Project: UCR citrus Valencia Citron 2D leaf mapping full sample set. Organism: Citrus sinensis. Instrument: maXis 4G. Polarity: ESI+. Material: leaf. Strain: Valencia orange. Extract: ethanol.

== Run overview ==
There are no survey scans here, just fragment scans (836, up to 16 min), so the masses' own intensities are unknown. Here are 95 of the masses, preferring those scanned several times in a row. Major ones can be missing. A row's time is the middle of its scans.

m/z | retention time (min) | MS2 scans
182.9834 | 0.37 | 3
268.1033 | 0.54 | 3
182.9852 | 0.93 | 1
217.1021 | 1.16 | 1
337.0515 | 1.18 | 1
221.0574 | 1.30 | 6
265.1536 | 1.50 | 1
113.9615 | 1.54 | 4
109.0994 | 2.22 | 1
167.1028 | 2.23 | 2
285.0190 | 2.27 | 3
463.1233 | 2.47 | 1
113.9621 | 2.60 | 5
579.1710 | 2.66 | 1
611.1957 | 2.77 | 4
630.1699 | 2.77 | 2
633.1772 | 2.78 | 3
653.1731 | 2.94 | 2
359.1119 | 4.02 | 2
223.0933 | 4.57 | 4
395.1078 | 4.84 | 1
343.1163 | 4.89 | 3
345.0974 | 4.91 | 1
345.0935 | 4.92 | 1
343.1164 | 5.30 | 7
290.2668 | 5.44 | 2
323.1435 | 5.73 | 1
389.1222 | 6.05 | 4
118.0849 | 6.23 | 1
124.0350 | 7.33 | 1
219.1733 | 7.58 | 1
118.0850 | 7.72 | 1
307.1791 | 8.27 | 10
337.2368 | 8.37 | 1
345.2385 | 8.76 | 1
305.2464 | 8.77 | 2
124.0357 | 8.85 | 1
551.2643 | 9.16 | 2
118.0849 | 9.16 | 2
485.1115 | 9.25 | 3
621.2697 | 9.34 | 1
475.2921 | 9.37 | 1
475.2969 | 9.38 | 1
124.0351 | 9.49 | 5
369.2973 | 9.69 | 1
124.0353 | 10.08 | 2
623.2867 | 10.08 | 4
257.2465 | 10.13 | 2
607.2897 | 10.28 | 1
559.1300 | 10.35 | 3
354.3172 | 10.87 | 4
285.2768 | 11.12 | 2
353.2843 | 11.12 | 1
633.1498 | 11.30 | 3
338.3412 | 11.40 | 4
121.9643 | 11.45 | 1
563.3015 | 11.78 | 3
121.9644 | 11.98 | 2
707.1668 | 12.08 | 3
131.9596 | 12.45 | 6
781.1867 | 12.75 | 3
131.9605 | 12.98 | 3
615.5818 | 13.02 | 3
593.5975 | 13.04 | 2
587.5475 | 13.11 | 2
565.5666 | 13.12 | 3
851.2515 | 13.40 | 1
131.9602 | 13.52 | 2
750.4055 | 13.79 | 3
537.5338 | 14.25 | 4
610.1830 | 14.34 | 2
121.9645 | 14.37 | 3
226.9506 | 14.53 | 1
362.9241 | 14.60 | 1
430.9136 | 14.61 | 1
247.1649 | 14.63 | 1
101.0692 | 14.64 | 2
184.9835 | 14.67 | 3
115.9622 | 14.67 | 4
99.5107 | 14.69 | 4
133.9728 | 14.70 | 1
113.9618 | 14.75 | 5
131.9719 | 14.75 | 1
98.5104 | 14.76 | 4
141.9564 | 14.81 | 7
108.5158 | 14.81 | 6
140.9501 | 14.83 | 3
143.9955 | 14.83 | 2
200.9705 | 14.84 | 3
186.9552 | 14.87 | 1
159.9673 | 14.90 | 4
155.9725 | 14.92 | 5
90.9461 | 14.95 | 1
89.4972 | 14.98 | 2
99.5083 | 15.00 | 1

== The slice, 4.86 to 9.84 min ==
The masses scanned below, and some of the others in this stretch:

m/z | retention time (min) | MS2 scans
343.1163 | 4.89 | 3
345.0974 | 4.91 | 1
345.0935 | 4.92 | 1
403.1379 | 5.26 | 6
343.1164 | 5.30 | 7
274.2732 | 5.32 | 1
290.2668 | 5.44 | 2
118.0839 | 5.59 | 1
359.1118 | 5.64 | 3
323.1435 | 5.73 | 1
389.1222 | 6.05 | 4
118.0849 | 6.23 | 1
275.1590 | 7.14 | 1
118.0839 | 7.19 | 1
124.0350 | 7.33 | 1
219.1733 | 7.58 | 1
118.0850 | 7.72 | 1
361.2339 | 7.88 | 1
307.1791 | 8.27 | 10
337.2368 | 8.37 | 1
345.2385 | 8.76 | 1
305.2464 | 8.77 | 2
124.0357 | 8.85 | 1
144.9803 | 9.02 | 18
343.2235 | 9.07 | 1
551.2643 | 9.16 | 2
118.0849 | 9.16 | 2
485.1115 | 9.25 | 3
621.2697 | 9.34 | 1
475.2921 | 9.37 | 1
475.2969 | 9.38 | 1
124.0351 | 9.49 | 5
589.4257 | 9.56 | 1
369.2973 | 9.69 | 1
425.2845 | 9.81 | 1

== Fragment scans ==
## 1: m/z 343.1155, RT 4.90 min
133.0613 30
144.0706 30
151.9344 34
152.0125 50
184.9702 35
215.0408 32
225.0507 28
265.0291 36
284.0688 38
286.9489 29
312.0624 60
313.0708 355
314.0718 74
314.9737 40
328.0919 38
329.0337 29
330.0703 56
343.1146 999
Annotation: Tentatively 6-Demethoxytangeretin, COc1ccc(-c2cc(=O)c3c(OC)cc(OC)c(OC)c3o2)cc1 or a related isomer (C19H18O6, [M+H]+). A better scan would help confirm this.
Ranked candidates for C19H18O6 [M+H]+: 6-Demethoxytangeretin, COc1ccc(-c2cc(=O)c3c(OC)cc(OC)c(OC)c3o2)cc1 (0.39); Scutellarein tetramethyl ether, COc1ccc(-c2cc(=O)c3c(OC)c(OC)c(OC)cc3o2)cc1 (0.04); other (0.57)
Peak formulas, by exact mass: 313.0708 C17H13O6+ loss of C2H6; 343.1146 C19H19O6+ precursor

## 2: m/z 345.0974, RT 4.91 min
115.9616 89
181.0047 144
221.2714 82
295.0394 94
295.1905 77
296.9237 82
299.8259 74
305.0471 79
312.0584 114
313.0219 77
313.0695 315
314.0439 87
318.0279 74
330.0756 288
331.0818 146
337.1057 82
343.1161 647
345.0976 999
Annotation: Ion C18H17O7+, likely [M+H]+ of C18H16O7; structure open.

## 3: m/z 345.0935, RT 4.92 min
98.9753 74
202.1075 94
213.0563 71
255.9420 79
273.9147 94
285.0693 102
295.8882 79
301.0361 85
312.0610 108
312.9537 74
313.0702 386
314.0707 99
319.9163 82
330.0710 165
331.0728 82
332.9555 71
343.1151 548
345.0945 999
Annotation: Composition C18H17O7+; not identified further. A better scan would help confirm this.

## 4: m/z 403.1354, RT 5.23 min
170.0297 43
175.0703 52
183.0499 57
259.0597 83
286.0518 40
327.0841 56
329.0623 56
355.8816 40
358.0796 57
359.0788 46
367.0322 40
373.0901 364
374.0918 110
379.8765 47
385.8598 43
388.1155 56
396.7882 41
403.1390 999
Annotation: Tentatively Nobiletin, COc1ccc(-c2cc(=O)c3c(OC)c(OC)c(OC)c(OC)c3o2)cc1OC or a related isomer (C21H22O8, [M+H]+). Likely class: Flavonoids. A better scan would help confirm this.
Ranked candidates for C21H22O8 [M+H]+: Nobiletin, COc1ccc(-c2cc(=O)c3c(OC)c(OC)c(OC)c(OC)c3o2)cc1OC (0.25); COc1ccc(OC)c(-c2cc(=O)c3c(OC)c(OC)c(OC)c(OC)c3o2)c1 (0.05); Hexamethylquercetagetin, COc1ccc(-c2oc3cc(OC)c(OC)c(OC)c3c(=O)c2OC)cc1OC (0.03); other (0.67)
Peak formulas, by exact mass: 183.0499 C5H11O7+; 259.0597 C14H11O5+ loss of C7H12O3; 327.0841 C18H15O6+ loss of C3H8O2; 329.0623 C17H13O7+ loss of C4H10O; 373.0901 C19H17O8+ loss of C2H6; 403.1390 C21H23O8+ precursor

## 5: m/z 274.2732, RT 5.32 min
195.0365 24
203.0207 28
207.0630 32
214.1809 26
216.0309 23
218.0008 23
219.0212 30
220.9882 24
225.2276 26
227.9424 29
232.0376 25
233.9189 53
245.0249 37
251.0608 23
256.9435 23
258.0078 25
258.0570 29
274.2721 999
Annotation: Composition C16H36NO2+; not identified further. A better scan would help confirm this.

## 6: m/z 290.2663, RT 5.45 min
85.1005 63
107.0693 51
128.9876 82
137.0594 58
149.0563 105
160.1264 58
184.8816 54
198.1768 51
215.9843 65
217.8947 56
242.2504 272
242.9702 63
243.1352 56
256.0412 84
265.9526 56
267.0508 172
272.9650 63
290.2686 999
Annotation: Tentative composition C16H36NO3+. A better scan would help confirm this.

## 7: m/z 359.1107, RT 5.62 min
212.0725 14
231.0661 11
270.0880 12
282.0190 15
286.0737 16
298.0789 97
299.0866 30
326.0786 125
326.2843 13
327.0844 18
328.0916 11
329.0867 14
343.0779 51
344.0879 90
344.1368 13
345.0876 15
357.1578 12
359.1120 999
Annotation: Ion C19H19O7+, likely [M+H]+ of C19H18O7; structure open. Likely class: Flavonoids.
Ranked candidates for C19H18O7 [M+H]+: COc1cc(OC)c2c(=O)c(O)c(-c3ccc(OC)c(OC)c3)oc2c1 (0.25); COc1cc(OC)cc(-c2oc3cc(OC)cc(OC)c3c(=O)c2O)c1 (0.07); COc1ccc(-c2oc3cc(OC)cc(OC)c3c(=O)c2O)c(OC)c1 (0.06); COc1ccc(-c2oc3cc(OC)c(OC)c(O)c3c(=O)c2C)cc1O (0.04); other (0.58)
Peak formulas, by exact mass: 231.0661 C13H11O4+ loss of C6H8O3; 343.0779 C18H15O7+ loss of CH4; 359.1120 C19H19O7+ precursor

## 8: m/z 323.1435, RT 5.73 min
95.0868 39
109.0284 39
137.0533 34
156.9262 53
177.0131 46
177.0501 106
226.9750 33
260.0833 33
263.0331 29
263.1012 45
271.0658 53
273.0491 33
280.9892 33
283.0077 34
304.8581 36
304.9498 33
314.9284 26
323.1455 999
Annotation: Tentative composition C15H24NaO6+. Another ion of the same compound would help confirm this.

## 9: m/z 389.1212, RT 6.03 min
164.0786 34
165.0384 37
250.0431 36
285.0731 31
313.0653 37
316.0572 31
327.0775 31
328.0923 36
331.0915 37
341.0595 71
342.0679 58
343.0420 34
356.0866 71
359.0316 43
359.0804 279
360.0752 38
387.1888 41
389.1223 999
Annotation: Ion C20H21O8+, likely [M+H]+ of C20H20O8; structure open.

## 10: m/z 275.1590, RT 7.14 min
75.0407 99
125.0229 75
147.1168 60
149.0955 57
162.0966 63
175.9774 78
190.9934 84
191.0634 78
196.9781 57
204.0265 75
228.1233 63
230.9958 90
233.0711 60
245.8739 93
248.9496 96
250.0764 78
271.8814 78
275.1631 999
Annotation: Tentative composition C15H24NaO3+. Another ion of the same compound would help confirm this.

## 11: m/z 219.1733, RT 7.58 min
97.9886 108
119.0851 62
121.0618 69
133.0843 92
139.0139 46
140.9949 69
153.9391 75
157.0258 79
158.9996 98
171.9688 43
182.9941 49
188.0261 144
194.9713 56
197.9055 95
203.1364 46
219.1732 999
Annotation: Tentative composition C15H23O+. A better scan would help confirm this.

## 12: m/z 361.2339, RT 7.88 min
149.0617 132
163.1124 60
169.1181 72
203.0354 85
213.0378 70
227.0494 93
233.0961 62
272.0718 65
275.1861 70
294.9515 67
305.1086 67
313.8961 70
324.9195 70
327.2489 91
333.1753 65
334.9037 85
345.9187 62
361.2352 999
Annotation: Tentative composition C20H34NaO4+. A better scan would help confirm this.

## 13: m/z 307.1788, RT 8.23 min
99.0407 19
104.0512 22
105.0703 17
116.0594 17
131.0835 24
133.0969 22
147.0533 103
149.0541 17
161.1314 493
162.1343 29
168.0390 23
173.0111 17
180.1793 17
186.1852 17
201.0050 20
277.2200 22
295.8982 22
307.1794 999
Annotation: Composition C20H23N2O+; not identified further. A better scan would help confirm this.
Peak formulas, by exact mass: 161.1314 C12H17+ loss of C8H6N2O; 307.1794 C20H23N2O+ precursor

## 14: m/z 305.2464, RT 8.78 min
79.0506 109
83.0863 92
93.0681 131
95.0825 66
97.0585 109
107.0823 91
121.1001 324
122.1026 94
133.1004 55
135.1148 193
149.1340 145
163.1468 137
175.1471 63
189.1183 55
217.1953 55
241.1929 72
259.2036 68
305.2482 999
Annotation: Composition C20H33O2+; not identified further.

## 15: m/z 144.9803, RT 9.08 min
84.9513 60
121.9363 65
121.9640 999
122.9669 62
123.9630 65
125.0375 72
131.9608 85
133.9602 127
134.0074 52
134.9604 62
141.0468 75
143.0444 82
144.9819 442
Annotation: Likely inorganic or metal-containing ion.

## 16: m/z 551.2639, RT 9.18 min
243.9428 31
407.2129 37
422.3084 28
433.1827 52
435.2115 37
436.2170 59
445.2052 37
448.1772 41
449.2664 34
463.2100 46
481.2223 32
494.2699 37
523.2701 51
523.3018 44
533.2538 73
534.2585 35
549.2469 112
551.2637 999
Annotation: Precursor loses H2O to 533.2538, CO to 523.2701. No formula scored well. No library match.

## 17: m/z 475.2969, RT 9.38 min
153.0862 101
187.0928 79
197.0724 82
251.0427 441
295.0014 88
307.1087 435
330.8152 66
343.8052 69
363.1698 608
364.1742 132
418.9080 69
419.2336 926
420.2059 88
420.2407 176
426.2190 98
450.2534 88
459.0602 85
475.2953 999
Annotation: Tentative composition C28H44O4P+.
Peak formulas, by exact mass: 307.1087 C16H20O4P+ loss of C12H24; 363.1698 C20H28O4P+ loss of C8H16; 419.2336 C24H36O4P+ loss of C4H8; 475.2953 C28H44O4P+ precursor

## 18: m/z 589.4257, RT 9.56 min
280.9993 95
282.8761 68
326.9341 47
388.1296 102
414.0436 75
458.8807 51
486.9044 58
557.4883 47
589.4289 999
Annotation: Tentative composition C30H62NaO9+. Another ion of the same compound would help confirm this.

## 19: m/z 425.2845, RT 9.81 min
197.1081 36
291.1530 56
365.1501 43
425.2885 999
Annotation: Composition C22H42NaO6+; not identified further. Another ion of the same compound would help confirm this.

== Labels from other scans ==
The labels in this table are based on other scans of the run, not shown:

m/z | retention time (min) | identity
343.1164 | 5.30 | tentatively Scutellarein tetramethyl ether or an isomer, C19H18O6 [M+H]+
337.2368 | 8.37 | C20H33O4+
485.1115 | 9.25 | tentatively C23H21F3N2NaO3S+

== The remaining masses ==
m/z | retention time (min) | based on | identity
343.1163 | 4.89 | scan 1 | tentatively 6-Demethoxytangeretin or an isomer, C19H18O6 [M+H]+
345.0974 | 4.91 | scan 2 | probably C18H16O7 [M+H]+
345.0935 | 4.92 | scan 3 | probably C18H17O7+
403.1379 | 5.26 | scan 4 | tentatively Nobiletin or an isomer, C21H22O8 [M+H]+
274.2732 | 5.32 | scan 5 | probably C16H36NO2+
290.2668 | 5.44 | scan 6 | tentatively C16H36NO3+
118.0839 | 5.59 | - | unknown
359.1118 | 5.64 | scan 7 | probably C19H18O7 [M+H]+
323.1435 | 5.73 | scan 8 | tentatively C15H24NaO6+
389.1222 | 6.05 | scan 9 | probably C20H20O8 [M+H]+
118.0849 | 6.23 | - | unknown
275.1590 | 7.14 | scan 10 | tentatively C15H24NaO3+
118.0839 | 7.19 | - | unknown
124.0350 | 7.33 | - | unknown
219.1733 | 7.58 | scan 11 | tentatively C15H23O+
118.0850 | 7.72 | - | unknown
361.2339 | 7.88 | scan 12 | tentatively C20H34NaO4+
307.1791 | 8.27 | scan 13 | probably C20H23N2O+
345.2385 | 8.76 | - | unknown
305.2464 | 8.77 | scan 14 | probably C20H33O2+
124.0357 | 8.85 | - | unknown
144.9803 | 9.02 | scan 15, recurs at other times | probably an inorganic or metal-containing ion (perhaps background, or a peak's tail)
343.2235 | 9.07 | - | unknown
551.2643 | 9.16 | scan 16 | unknown
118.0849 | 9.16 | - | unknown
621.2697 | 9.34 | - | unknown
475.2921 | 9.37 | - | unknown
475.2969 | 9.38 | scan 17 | tentatively C28H44O4P+
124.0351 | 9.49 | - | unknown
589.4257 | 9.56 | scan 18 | tentatively C30H62NaO9+
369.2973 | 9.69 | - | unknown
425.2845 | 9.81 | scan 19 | probably C22H42NaO6+